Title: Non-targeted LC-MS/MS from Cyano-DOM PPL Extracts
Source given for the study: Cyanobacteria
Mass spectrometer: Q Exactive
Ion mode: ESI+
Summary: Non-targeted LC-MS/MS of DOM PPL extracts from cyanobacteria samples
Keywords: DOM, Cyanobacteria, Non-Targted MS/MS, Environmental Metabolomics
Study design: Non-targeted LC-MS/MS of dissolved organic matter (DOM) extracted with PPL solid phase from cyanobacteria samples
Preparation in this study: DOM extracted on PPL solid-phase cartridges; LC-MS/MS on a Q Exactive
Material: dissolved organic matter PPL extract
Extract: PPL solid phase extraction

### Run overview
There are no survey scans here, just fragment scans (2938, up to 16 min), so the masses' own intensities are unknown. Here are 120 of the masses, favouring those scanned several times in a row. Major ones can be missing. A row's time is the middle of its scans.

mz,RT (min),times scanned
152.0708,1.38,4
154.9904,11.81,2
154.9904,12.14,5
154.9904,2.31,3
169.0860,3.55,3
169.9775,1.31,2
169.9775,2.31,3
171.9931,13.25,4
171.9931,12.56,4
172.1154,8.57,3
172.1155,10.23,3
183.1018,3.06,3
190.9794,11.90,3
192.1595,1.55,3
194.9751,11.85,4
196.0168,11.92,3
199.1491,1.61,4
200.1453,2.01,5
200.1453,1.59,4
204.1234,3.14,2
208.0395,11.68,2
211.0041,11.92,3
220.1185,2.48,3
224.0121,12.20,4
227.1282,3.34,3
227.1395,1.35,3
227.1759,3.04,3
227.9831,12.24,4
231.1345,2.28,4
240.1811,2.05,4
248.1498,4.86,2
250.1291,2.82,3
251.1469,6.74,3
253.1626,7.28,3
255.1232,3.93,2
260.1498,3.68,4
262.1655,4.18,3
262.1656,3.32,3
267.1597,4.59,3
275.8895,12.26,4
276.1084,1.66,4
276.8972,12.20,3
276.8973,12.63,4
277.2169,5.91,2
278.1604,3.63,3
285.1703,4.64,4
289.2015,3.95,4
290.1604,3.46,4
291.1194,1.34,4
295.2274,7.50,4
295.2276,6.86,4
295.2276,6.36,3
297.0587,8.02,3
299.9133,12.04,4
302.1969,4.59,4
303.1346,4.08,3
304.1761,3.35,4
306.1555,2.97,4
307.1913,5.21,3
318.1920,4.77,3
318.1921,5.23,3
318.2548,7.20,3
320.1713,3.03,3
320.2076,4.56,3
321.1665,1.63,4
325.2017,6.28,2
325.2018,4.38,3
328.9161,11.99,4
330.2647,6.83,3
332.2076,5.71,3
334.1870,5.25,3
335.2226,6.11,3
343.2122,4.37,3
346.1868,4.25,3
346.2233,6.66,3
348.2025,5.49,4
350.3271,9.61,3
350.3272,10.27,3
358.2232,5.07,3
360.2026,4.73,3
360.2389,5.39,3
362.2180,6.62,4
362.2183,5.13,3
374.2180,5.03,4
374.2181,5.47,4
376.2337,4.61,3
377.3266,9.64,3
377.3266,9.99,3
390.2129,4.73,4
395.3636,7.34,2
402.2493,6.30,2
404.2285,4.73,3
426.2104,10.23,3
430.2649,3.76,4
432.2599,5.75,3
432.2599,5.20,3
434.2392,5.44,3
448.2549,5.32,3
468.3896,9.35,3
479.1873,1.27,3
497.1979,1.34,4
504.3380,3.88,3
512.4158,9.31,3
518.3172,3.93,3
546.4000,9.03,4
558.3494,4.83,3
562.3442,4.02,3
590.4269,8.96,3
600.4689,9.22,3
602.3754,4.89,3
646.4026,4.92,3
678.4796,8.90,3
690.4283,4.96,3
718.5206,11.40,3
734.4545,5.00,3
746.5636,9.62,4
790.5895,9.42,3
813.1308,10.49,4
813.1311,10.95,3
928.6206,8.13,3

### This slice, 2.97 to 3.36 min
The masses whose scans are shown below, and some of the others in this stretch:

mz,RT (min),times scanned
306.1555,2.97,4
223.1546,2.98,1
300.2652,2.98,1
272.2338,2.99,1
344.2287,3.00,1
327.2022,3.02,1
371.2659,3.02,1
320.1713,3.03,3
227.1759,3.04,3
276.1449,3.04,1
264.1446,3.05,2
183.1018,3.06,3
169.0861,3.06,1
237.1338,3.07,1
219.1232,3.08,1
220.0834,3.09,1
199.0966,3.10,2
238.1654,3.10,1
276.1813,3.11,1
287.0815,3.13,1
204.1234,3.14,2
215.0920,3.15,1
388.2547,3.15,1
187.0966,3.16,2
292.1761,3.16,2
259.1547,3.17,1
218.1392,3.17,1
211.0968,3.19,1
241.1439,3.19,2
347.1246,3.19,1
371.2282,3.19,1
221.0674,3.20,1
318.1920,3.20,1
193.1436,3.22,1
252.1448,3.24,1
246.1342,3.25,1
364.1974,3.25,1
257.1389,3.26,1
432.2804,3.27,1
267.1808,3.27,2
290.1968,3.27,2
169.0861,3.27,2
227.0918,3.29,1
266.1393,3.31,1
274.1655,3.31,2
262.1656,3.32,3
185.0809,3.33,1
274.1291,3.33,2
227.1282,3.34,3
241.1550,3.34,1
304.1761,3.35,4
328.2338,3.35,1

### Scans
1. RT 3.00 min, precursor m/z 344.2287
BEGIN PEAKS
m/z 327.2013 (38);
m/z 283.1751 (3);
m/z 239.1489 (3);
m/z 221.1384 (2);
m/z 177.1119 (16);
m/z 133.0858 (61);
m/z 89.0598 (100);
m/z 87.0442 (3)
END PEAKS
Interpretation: heptaethylene glycol, OCCOCCOCCOCCOCCOCCOCCO; C14H30O8, [M+NH4]+. No standard was run. (p = 0.96). Likely class: Organooxygen compounds.
Ranked candidates for C14H30O8 [M+NH4]+:
heptaethylene glycol, OCCOCCOCCOCCOCCOCCOCCO 0.96
none of these 0.04
Peak assignments:
327.2013: C14H31O8+ loss of NH3
177.1119: C8H17O4+ from *CCOCCOCCOCCO
133.0858: C6H13O3+ from *CCOCCOCCO
89.0598: C4H9O2+ from *CCOCCO

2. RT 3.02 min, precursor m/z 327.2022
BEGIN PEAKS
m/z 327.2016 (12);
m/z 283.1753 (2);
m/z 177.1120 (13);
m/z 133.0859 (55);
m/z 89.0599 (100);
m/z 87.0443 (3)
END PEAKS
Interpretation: Appears at about the same time as scan 1, and together they fit one molecule, C14H30O8, as [M+NH4]+ there and [M+H]+ here. That would make the ion C14H31O8+.
Peak assignments:
327.2016: precursor
177.1120: C8H17O4+
133.0859: C6H13O3+
89.0599: C4H9O2+

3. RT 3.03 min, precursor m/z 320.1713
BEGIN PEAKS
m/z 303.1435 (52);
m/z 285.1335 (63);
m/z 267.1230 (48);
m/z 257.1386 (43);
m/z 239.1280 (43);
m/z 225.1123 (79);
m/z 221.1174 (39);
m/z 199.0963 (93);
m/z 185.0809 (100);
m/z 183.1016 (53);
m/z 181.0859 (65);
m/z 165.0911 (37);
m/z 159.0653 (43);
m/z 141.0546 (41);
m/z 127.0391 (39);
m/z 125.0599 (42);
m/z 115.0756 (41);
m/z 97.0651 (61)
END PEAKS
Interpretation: Ion formula C14H26NO7+; adduct and structure open. (p = 0.92).
Peak assignments:
303.1435: C14H23O7+ loss of NH3
285.1335: C14H21O6+ loss of H2O + NH3
267.1230: C14H19O5+ loss of 2 H2O + NH3
257.1386: C13H21O5+ loss of CH5NO2
239.1280: C13H19O4+
225.1123: C12H17O4+
221.1174: C13H17O3+
199.0963: C10H15O4+
185.0809: C9H13O4+
183.1016: C10H15O3+
165.0911: C10H13O2+
159.0653: C7H11O4+
141.0546: C7H9O3+
127.0391: C6H7O3+
125.0599: C7H9O2+
115.0756: C6H11O2+
97.0651: C6H9O+

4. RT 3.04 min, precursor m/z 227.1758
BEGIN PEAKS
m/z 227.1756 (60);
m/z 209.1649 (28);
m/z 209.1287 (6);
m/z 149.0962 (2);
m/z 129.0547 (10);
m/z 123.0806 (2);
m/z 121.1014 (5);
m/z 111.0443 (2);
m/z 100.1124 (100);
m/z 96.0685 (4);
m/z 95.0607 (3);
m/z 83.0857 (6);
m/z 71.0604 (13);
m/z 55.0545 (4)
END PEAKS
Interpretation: Ion formula C12H23N2O2+; adduct and structure open. (p = 1.00).
Peak assignments:
227.1756: precursor
209.1649: C12H21N2O+ loss of H2O
121.1014: C9H13+
100.1124: C6H14N+
83.0857: C6H11+
71.0604: C3H7N2+
55.0545: C4H7+

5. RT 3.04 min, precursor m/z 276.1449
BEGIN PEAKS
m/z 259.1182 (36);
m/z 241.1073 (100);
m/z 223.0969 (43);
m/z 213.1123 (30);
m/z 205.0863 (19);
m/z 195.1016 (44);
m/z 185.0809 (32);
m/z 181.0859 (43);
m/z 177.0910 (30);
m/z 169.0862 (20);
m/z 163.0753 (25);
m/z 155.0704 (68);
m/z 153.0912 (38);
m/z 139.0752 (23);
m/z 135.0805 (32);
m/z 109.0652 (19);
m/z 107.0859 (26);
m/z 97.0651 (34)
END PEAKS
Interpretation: Ion formula C12H22NO6+; adduct and structure open. (p = 1.00).
Peak assignments:
259.1182: C12H19O6+ loss of NH3
241.1073: C12H17O5+ loss of H2O + NH3
223.0969: C12H15O4+ loss of 2 H2O + NH3
213.1123: C11H17O4+ loss of CH5NO2
205.0863: C12H13O3+
195.1016: C11H15O3+
185.0809: C9H13O4+ loss of C3H9NO2
181.0859: C10H13O3+
177.0910: C11H13O2+
169.0862: C9H13O3+
163.0753: C10H11O2+
155.0704: C8H11O3+
153.0912: C9H13O2+
139.0752: C8H11O2+
135.0805: C9H11O+
109.0652: C7H9O+
107.0859: C8H11+
97.0651: C6H9O+

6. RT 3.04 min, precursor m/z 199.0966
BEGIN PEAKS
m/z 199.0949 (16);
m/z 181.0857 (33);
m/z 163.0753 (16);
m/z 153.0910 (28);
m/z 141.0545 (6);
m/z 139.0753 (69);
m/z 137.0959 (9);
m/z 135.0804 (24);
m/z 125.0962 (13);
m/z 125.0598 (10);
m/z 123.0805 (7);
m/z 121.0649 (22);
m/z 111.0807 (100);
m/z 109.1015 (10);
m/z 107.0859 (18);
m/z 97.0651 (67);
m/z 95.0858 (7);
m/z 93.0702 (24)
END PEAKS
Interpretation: Ion formula C10H15O4+; adduct and structure open. (p = 1.00).
Peak assignments:
199.0949: precursor
181.0857: C10H13O3+ loss of H2O
163.0753: C10H11O2+ loss of 2 H2O
153.0910: C9H13O2+ loss of CH2O2
141.0545: C7H9O3+ loss of C3H6O
139.0753: C8H11O2+ loss of C2H4O2
137.0959: C9H13O+ loss of CH2O3
135.0804: C9H11O+ loss of CH2O2 + H2O
125.0962: C8H13O+ loss of C2H2O3
125.0598: C7H9O2+ loss of C3H6O2
123.0805: C8H11O+ loss of C2H4O3
121.0649: C8H9O+ loss of C2H6O3
111.0807: C7H11O+ loss of C3H4O3
109.1015: C8H13+ loss of C2H2O4
107.0859: C8H11+ loss of C2H4O4
97.0651: C6H9O+
95.0858: C7H11+
93.0702: C7H9+

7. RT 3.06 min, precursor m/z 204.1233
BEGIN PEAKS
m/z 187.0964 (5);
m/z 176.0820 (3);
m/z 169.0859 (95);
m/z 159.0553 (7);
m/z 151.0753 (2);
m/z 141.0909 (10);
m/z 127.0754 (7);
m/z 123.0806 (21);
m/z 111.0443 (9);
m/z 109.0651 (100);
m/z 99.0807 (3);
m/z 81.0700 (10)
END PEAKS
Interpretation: Ion formula C9H18NO4+; adduct and structure open. (p = 1.00). Likely class: Lactones.
Peak assignments:
187.0964: C9H15O4+ loss of NH3
169.0859: C9H13O3+ loss of H2O + NH3
141.0909: C8H13O2+ loss of CH5NO2
127.0754: C7H11O2+ loss of C2H7NO2
123.0806: C8H11O+
111.0443: C6H7O2+
109.0651: C7H9O+
81.0700: C6H9+

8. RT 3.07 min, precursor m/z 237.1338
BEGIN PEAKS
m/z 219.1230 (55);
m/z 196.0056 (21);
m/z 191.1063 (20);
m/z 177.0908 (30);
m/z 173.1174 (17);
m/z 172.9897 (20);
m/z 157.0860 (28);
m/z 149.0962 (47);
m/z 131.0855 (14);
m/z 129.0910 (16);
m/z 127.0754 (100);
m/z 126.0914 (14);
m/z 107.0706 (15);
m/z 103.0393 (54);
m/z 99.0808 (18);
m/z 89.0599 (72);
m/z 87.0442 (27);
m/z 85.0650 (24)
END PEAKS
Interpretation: Ion C10H21O6+, likely [M+H]+ of C10H20O6; structure open. (p = 0.91).
Peak assignments:
219.1230: C10H19O5+ loss of H2O
173.1174: C9H17O3+ loss of CH2O2 + H2O
157.0860: C8H13O3+
129.0910: C7H13O2+
127.0754: C7H11O2+
107.0706: C4H11O3+
103.0393: C4H7O3+
99.0808: C6H11O+
89.0599: C4H9O2+
87.0442: C4H7O2+
85.0650: C5H9O+

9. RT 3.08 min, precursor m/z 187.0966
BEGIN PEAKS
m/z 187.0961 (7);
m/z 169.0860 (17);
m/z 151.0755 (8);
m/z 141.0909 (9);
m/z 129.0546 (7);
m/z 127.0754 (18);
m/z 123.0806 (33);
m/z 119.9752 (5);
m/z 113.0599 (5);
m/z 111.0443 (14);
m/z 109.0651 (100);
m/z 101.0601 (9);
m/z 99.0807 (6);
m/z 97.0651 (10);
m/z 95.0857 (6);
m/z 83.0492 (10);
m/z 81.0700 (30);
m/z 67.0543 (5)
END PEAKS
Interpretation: Ion formula C9H15O4+; adduct and structure open. (p = 0.99).
Peak assignments:
187.0961: precursor
169.0860: C9H13O3+ loss of H2O
151.0755: C9H11O2+ loss of 2 H2O
141.0909: C8H13O2+ loss of CH2O2
129.0546: C6H9O3+ loss of C3H6O
127.0754: C7H11O2+ loss of C2H4O2
123.0806: C8H11O+ loss of CH2O2 + H2O
113.0599: C6H9O2+ loss of C3H6O2
111.0443: C6H7O2+ loss of C3H8O2
109.0651: C7H9O+ loss of C2H6O3
101.0601: C5H9O2+ loss of C4H6O2
99.0807: C6H11O+ loss of C3H4O3
97.0651: C6H9O+ loss of C3H6O3
95.0857: C7H11+ loss of C2H4O4
83.0492: C5H7O+
81.0700: C6H9+
67.0543: C5H7+

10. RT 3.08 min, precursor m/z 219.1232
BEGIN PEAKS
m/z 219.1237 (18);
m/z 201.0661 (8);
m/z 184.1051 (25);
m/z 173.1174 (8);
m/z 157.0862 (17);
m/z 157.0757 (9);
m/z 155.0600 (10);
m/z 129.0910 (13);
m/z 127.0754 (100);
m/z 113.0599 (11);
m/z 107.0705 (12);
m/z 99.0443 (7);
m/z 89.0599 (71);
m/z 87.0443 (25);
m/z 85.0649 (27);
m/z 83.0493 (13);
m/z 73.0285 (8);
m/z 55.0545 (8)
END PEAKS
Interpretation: Appears at about the same time as scan 8, and together they fit one molecule, C10H20O6, as [M+H]+ there and [M+H-H2O]+ here. The ion is then C10H19O5+.
Peak assignments:
219.1237: precursor
173.1174: C9H17O3+ loss of CH2O2
157.0862: C8H13O3+ loss of C2H6O2
129.0910: C7H13O2+ loss of C3H6O3
127.0754: C7H11O2+ loss of C3H8O3
113.0599: C6H9O2+
107.0705: C4H11O3+
99.0443: C5H7O2+
89.0599: C4H9O2+
87.0443: C4H7O2+
85.0649: C5H9O+
83.0493: C5H7O+
73.0285: C3H5O2+
55.0545: C4H7+

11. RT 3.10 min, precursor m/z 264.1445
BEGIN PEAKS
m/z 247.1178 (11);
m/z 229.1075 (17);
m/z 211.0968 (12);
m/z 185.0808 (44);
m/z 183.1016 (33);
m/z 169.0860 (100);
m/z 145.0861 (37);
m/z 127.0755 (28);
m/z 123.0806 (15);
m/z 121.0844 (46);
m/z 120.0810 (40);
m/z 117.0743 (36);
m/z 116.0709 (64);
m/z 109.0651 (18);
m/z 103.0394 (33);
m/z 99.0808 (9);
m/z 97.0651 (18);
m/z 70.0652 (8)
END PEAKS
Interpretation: Ion formula C11H22NO6+; adduct and structure open. (p = 0.98).
Peak assignments:
247.1178: C11H19O6+ loss of NH3
229.1075: C11H17O5+ loss of H2O + NH3
211.0968: C11H15O4+ loss of 2 H2O + NH3
185.0808: C9H13O4+
183.1016: C10H15O3+
169.0860: C9H13O3+
145.0861: C7H13O3+
127.0755: C7H11O2+
123.0806: C8H11O+
109.0651: C7H9O+
103.0394: C4H7O3+
99.0808: C6H11O+
97.0651: C6H9O+

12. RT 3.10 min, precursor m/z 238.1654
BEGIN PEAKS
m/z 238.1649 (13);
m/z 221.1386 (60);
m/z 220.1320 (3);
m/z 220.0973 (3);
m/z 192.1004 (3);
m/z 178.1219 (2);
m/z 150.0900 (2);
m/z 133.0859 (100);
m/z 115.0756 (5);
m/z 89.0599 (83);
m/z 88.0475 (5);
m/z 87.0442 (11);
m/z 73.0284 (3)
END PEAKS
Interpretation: Ion formula C10H24NO5+; adduct and structure open. (p = 1.00). Likely class: Organooxygen compounds.
Peak assignments:
238.1649: precursor
221.1386: C10H21O5+ loss of NH3
133.0859: C6H13O3+
115.0756: C6H11O2+
89.0599: C4H9O2+
87.0442: C4H7O2+

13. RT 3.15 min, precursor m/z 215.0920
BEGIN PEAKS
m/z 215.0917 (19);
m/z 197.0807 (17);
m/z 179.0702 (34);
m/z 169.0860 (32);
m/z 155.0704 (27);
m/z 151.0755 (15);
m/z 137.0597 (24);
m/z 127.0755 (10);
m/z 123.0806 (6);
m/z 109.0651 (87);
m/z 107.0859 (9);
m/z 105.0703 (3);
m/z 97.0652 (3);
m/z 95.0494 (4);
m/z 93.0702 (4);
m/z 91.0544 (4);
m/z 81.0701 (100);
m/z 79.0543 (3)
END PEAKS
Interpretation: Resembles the [M+H]+ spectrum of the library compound (CC=CC(CC(=O)O)CC(=O)O, m/z 173.0808); the precursor differs by +C2H2O. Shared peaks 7, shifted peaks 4. That gives C10H14O5 ([M+H]+). The formula is firmer than the structure.
Peak assignments:
215.0917: precursor
197.0807: C10H13O4+ loss of H2O
179.0702: C10H11O3+ loss of 2 H2O
169.0860: C9H13O3+ loss of CH2O2
155.0704: C8H11O3+ loss of C2H4O2
151.0755: C9H11O2+ loss of CH2O2 + H2O
137.0597: C8H9O2+ loss of C2H6O3
127.0755: C7H11O2+ loss of C3H4O3
123.0806: C8H11O+ loss of C2H4O4
109.0651: C7H9O+
95.0494: C6H7O+
91.0544: C7H7+
81.0701: C6H9+
79.0543: C6H7+

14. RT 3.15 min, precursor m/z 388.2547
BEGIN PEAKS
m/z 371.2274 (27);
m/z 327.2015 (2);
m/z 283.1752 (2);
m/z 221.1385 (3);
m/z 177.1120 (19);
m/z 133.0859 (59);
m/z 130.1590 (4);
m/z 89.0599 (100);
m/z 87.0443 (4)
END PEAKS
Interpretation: Octaethylene glycol, OCCOCCOCCOCCOCCOCCOCCOCCO; C16H34O9, [M+NH4]+. No standard was run. (p = 0.91). Likely class: Organooxygen compounds.
Ranked candidates for C16H34O9 [M+NH4]+:
Octaethylene glycol, OCCOCCOCCOCCOCCOCCOCCOCCO 0.91
none of these 0.09
Peak assignments:
371.2274: C16H35O9+ loss of NH3
177.1120: C8H17O4+ from *CCOCCOCCOCCO
133.0859: C6H13O3+ from *CCOCCOCCO
89.0599: C4H9O2+ from *CCOCCO

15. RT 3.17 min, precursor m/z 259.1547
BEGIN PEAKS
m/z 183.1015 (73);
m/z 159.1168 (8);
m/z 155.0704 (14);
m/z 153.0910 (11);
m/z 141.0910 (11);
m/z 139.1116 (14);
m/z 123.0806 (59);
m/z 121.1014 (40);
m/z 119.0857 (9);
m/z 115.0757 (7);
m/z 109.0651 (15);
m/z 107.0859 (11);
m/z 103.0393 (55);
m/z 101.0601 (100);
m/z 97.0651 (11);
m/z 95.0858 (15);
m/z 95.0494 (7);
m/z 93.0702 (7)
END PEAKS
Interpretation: Best ion formula, uncertain: C13H23O5+. (p = 0.61).
Peak assignments:
183.1015: C10H15O3+ loss of C3H8O2
159.1168: C12H15+
155.0704: C8H11O3+
153.0910: C9H13O2+
141.0910: C8H13O2+
139.1116: C9H15O+
123.0806: C8H11O+
121.1014: C9H13+
119.0857: C9H11+
115.0757: C6H11O2+
109.0651: C7H9O+
107.0859: C8H11+
103.0393: C4H7O3+
101.0601: C5H9O2+
97.0651: C6H9O+
95.0858: C7H11+
95.0494: C6H7O+
93.0702: C7H9+

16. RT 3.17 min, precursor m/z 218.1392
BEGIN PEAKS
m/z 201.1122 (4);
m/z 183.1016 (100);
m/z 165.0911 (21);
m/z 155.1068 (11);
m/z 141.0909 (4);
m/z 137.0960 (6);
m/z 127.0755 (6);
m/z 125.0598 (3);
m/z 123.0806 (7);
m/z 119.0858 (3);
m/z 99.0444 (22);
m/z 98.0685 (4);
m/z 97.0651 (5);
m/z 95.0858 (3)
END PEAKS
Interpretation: Ion C10H20NO4+, likely [M+NH4]+ of C10H16O4; structure open. (p = 0.98).
Ranked candidates for C10H16O4 [M+NH4]+:
6,9-dioxo-decanoic acid, CC(=O)CCC(=O)CCCCC(=O)O 0.22
none of these 0.78
Peak assignments:
183.1016: C10H15O3+ loss of H2O + NH3
165.0911: C10H13O2+ loss of 2 H2O + NH3
155.1068: C9H15O2+ loss of CH5NO2
137.0960: C9H13O+
127.0755: C7H11O2+ loss of C3H9NO2
123.0806: C8H11O+
99.0444: C5H7O2+
97.0651: C6H9O+

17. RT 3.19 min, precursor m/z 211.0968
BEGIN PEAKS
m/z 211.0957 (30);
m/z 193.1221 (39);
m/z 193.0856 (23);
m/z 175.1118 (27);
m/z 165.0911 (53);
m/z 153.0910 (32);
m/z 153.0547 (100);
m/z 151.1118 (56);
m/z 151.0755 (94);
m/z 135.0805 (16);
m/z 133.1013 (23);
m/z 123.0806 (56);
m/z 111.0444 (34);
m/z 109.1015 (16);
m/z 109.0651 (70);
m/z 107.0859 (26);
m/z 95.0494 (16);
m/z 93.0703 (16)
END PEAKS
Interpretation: Ion formula C11H15O4+; adduct and structure open. (p = 1.00).
Peak assignments:
211.0957: precursor
193.0856: C11H13O3+ loss of H2O
165.0911: C10H13O2+ loss of CH2O2
153.0910: C9H13O2+ loss of C2H2O2
153.0547: C8H9O3+ loss of C3H6O
151.0755: C9H11O2+ loss of C2H4O2
135.0805: C9H11O+ loss of C2H4O3
133.1013: C10H13+ loss of CH2O4
123.0806: C8H11O+ loss of C3H4O3
111.0444: C6H7O2+
109.1015: C8H13+
109.0651: C7H9O+
107.0859: C8H11+
95.0494: C6H7O+
93.0703: C7H9+

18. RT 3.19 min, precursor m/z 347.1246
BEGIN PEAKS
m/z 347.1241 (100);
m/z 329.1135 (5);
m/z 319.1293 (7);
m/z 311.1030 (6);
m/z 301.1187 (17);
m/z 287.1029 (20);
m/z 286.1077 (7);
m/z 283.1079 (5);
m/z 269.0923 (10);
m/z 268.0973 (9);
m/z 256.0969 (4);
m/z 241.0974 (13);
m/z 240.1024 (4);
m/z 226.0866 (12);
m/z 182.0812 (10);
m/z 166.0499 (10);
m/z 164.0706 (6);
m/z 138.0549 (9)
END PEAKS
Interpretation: Ion C17H19N2O6+, likely [M+H]+ of C17H18N2O6; structure open. (p = 0.81).
Peak assignments:
347.1241: precursor
329.1135: C17H17N2O5+ loss of H2O
319.1293: C16H19N2O5+ loss of CO
311.1030: C17H15N2O4+ loss of 2 H2O
301.1187: C16H17N2O4+ loss of CH2O2
287.1029: C15H15N2O4+ loss of C2H4O2
286.1077: C16H16NO4+ loss of CH3NO2
283.1079: C16H15N2O3+ loss of CH2O2 + H2O
269.0923: C15H13N2O3+ loss of C2H6O3
268.0973: C16H14NO3+ loss of CH5NO3
256.0969: C15H14NO3+ loss of C2H5NO3
241.0974: C14H13N2O2+
240.1024: C15H14NO2+
226.0866: C14H12NO2+
182.0812: C9H12NO3+
166.0499: C8H8NO3+
164.0706: C9H10NO2+
138.0549: C7H8NO2+

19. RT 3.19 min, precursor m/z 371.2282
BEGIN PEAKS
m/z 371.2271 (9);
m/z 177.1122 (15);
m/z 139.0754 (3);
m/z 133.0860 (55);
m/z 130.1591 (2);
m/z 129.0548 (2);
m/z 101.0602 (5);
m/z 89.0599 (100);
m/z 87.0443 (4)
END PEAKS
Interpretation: Elutes with scan 14, and together they fit one molecule, C16H34O9, as [M+NH4]+ there and [M+H]+ here. Octaethylene glycol, OCCOCCOCCOCCOCCOCCOCCOCCO; C16H34O9, [M+H]+. No standard was run. (p = 0.90).
Ranked candidates for C16H34O9 [M+H]+:
Octaethylene glycol, OCCOCCOCCOCCOCCOCCOCCOCCO 0.90
none of these 0.10
Peak assignments:
371.2271: precursor
177.1122: C8H17O4+ from *CCOCCOCCOCCO
133.0860: C6H13O3+ from *CCOCCOCCO
101.0602: C5H9O2+
89.0599: C4H9O2+ from *CCOCCO

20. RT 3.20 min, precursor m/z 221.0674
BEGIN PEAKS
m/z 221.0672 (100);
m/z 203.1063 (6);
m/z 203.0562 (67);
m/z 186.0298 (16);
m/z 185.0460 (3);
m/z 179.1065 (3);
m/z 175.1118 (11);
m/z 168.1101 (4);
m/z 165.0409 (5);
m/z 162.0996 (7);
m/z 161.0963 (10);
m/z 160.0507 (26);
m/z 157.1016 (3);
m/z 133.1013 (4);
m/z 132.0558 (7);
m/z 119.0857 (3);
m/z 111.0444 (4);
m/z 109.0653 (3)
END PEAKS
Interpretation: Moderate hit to 6-propionylpteridine-2,4(1H,3H)-dione, CCC(=O)c1cnc2[nH]c(=O)[nH]c(=O)c2n1; C9H8N4O3 as [M+H]+. The formula is firmer than the structure.
Peak assignments:
221.0672: precursor
203.0562: C9H7N4O2+ loss of H2O
185.0460: C9H5N4O+ loss of 2 H2O
165.0409: C6H5N4O2+ loss of C3H4O
160.0507: C8H6N3O+ loss of CH3NO2
132.0558: C7H6N3+ loss of C2H3NO3

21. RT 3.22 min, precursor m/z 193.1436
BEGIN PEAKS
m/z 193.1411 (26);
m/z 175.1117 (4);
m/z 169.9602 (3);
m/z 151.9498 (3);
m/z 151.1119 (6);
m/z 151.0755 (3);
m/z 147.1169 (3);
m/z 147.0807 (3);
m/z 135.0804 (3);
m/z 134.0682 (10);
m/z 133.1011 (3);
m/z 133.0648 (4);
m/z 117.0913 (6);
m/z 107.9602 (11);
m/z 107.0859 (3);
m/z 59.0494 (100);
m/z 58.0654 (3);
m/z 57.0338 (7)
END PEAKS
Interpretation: Ion C9H21O4+, likely [M+H]+ of C9H20O4; structure open. (p = 0.94). Likely class: Organooxygen compounds.
Ranked candidates for C9H20O4 [M+H]+:
2-[2-(2-hydroxypropoxy)propoxy]propan-1-ol, CC(O)COC(C)COC(C)CO 0.33
3-[3-(3-hydroxypropoxy)propoxy]propan-1-ol, OCCCOCCCOCCCO 0.07
none of these 0.60
Peak assignments:
117.0913: C6H13O2+ loss of C3H8O2
59.0494: C3H7O+
57.0338: C3H5O+

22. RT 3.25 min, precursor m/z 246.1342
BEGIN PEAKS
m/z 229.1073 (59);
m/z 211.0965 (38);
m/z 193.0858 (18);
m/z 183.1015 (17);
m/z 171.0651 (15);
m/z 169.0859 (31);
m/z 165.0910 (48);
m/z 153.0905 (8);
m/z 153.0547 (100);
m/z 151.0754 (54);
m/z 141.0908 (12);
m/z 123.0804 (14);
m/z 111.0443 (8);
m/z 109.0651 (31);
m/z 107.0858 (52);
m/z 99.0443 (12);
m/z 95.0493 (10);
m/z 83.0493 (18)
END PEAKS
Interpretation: Ion C11H20NO5+, likely [M+NH4]+ of C11H16O5; structure open. (p = 0.99).
Peak assignments:
229.1073: C11H17O5+ loss of NH3
211.0965: C11H15O4+ loss of H2O + NH3
193.0858: C11H13O3+ loss of 2 H2O + NH3
183.1015: C10H15O3+ loss of CH5NO2
171.0651: C8H11O4+ loss of C3H9NO
169.0859: C9H13O3+ loss of C2H7NO2
165.0910: C10H13O2+
153.0905: C9H13O2+ loss of C2H7NO3
153.0547: C8H9O3+
151.0754: C9H11O2+
141.0908: C8H13O2+
123.0804: C8H11O+
111.0443: C6H7O2+
109.0651: C7H9O+
107.0858: C8H11+
99.0443: C5H7O2+
95.0493: C6H7O+
83.0493: C5H7O+

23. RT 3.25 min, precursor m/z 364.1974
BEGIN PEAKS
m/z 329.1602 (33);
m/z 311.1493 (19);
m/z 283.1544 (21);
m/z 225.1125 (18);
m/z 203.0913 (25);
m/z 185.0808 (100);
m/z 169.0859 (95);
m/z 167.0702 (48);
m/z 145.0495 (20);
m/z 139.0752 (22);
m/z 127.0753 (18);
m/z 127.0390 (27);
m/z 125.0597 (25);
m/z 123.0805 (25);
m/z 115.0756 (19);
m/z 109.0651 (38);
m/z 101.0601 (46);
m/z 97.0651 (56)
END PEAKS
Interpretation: Ion formula C16H30NO8+; adduct and structure open. (p = 0.98).
Peak assignments:
329.1602: C16H25O7+ loss of H2O + NH3
311.1493: C16H23O6+ loss of 2 H2O + NH3
283.1544: C15H23O5+
203.0913: C9H15O5+
185.0808: C9H13O4+
169.0859: C9H13O3+
167.0702: C9H11O3+
145.0495: C6H9O4+
139.0752: C8H11O2+
127.0753: C7H11O2+
127.0390: C6H7O3+
125.0597: C7H9O2+
123.0805: C8H11O+
115.0756: C6H11O2+
109.0651: C7H9O+
101.0601: C5H9O2+
97.0651: C6H9O+

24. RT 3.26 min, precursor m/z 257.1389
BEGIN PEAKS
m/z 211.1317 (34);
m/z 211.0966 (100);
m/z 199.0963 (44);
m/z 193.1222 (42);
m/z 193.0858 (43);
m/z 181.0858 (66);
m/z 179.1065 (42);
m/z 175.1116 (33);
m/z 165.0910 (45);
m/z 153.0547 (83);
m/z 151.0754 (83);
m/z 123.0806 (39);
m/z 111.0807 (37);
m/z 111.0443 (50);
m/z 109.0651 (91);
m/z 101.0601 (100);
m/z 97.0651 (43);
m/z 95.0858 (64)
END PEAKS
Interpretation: Ion formula C13H21O5+; adduct and structure open. (p = 0.99).
Peak assignments:
211.0966: C11H15O4+ loss of C2H6O
199.0963: C10H15O4+ loss of C3H6O
193.1222: C12H17O2+ loss of CH2O2 + H2O
193.0858: C11H13O3+
181.0858: C10H13O3+ loss of C3H8O2
179.1065: C11H15O2+ loss of C2H6O3
175.1116: C12H15O+
165.0910: C10H13O2+ loss of C3H8O3
153.0547: C8H9O3+
151.0754: C9H11O2+
123.0806: C8H11O+
111.0807: C7H11O+
111.0443: C6H7O2+
109.0651: C7H9O+
101.0601: C5H9O2+
97.0651: C6H9O+
95.0858: C7H11+

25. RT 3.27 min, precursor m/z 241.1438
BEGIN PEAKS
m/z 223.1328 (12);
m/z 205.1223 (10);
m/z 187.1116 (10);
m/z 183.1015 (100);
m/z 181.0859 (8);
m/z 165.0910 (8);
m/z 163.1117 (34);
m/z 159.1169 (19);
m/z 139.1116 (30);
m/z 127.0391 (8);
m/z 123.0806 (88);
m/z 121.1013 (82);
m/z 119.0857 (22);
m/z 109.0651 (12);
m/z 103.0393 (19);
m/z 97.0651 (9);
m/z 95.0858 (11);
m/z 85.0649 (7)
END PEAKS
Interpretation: Ion C13H21O4+, likely [M+H]+ of C13H20O4; structure open. (p = 0.95).
Peak assignments:
223.1328: C13H19O3+ loss of H2O
205.1223: C13H17O2+ loss of 2 H2O
187.1116: C13H15O+ loss of 3 H2O
183.1015: C10H15O3+ loss of C3H6O
181.0859: C10H13O3+ loss of C3H8O
165.0910: C10H13O2+ loss of C3H8O2
163.1117: C11H15O+ loss of C2H6O3
159.1169: C12H15+
139.1116: C9H15O+
127.0391: C6H7O3+
123.0806: C8H11O+
121.1013: C9H13+
119.0857: C9H11+
109.0651: C7H9O+
103.0393: C4H7O3+
97.0651: C6H9O+
95.0858: C7H11+
85.0649: C5H9O+

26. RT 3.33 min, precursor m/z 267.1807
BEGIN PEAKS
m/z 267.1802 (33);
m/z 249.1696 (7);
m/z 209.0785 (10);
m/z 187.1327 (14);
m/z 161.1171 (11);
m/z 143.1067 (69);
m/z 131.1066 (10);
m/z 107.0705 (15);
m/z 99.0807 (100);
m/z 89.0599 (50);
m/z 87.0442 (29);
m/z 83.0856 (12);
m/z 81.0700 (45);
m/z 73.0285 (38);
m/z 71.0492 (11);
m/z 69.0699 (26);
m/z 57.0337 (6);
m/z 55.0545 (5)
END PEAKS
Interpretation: Ion C12H27O6+, likely [M+H]+ of C12H26O6; structure open. (p = 0.97). Likely class: Organooxygen compounds.
Ranked candidates for C12H26O6 [M+H]+:
CCC(CO)(COCCO)COCCOCCO (in silico) 0.09
2-[2,2-bis(2-hydroxyethoxymethyl)butoxy]ethanol, CCC(COCCO)(COCCO)COCCO 0.03
none of these 0.88
Peak assignments:
267.1802: precursor
249.1696: C12H25O5+ loss of H2O
187.1327: C10H19O3+
161.1171: C8H17O3+
143.1067: C8H15O2+
131.1066: C7H15O2+
107.0705: C4H11O3+
99.0807: C6H11O+
89.0599: C4H9O2+
87.0442: C4H7O2+
83.0856: C6H11+
81.0700: C6H9+
73.0285: C3H5O2+
71.0492: C4H7O+
69.0699: C5H9+
57.0337: C3H5O+
55.0545: C4H7+

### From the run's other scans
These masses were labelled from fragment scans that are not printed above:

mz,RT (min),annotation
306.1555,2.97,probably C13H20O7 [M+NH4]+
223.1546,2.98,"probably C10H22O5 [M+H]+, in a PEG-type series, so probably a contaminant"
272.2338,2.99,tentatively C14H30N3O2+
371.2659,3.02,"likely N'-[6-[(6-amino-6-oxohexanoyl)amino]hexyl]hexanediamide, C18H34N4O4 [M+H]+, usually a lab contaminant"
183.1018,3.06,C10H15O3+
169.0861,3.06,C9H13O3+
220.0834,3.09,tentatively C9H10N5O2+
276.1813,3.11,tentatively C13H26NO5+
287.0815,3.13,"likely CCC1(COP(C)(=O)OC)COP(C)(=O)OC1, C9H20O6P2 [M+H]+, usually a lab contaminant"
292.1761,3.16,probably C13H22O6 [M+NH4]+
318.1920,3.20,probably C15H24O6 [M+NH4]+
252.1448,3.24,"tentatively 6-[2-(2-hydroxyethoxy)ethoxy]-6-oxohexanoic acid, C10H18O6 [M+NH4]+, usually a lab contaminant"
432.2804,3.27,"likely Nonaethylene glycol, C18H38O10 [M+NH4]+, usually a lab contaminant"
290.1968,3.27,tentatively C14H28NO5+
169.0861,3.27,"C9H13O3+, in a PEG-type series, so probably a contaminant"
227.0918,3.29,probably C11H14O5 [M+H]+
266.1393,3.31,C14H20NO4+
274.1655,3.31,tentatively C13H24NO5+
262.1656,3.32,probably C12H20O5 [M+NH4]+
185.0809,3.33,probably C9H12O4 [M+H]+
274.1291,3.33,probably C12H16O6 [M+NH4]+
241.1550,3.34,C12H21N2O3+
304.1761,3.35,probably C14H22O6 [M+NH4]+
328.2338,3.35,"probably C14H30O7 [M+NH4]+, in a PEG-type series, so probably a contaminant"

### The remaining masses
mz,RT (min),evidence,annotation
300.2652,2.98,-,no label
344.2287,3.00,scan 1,"heptaethylene glycol, C14H30O8 [M+NH4]+, usually a lab contaminant"
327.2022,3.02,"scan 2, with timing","probably [M+H]+ of the molecule that gives 344.2287 (heptaethylene glycol), usually a lab contaminant"
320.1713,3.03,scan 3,C14H26NO7+
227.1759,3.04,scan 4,C12H23N2O2+
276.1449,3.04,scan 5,C12H22NO6+
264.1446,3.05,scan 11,C11H22NO6+
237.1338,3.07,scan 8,"probably C10H20O6 [M+H]+, in a PEG-type series, so probably a contaminant"
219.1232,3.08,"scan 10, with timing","probably [M+H-H2O]+ of the molecule that gives 237.1338 (C10H20O6), in a PEG-type series, so probably a contaminant"
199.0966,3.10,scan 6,C10H15O4+
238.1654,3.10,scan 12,C10H24NO5+
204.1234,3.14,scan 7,C9H18NO4+
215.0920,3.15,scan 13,probably C10H14O5 [M+H]+
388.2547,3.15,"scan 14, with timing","probably [M+NH4]+ of the molecule that gives 371.2282 (Octaethylene glycol), usually a lab contaminant"
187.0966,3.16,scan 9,C9H15O4+
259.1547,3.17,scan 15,tentatively C13H23O5+
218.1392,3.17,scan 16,probably C10H16O4 [M+NH4]+
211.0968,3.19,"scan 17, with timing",probably [M+H-H2O]+ of the molecule that gives 246.1342 (C11H16O5)
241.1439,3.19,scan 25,probably C13H20O4 [M+H]+
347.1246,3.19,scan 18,probably C17H18N2O6 [M+H]+
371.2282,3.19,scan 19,"Octaethylene glycol, C16H34O9 [M+H]+, usually a lab contaminant"
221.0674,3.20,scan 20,"tentatively 6-propionylpteridine-2,4(1H,3H)-dione or an isomer, C9H8N4O3 [M+H]+"
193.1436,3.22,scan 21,probably C9H20O4 [M+H]+
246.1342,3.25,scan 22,probably C11H16O5 [M+NH4]+
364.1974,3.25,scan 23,C16H30NO8+
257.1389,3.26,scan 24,"C13H21O5+, in a PEG-type series, so probably a contaminant"
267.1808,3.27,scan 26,"probably C12H26O6 [M+H]+, in a PEG-type series, so probably a contaminant"
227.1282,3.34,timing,probably [M+H-H2O]+ of the molecule that gives 262.1656 (C12H20O5)

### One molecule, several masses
- At 3.00 min, 2 masses probably come from one molecule, heptaethylene glycol (C14H30O8), usually a lab contaminant: 344.2287 [M+NH4]+ and 327.2022 [M+H]+.
- At 3.07 min, 2 masses probably come from one molecule, C10H20O6, in a PEG-type series, so probably a contaminant: 237.1338 [M+H]+ and 219.1232 [M+H-H2O]+.
- At 3.19 min, 2 masses probably come from one molecule, Octaethylene glycol (C16H34O9), usually a lab contaminant: 371.2282 [M+H]+ and 388.2547 [M+NH4]+.
- At 3.25 min, 2 masses probably come from one molecule, C11H16O5: 246.1342 [M+NH4]+ and 211.0968 [M+H-H2O]+.
- At 3.32 min, 2 masses probably come from one molecule, C12H20O5: 262.1656 [M+NH4]+ and 227.1282 [M+H-H2O]+.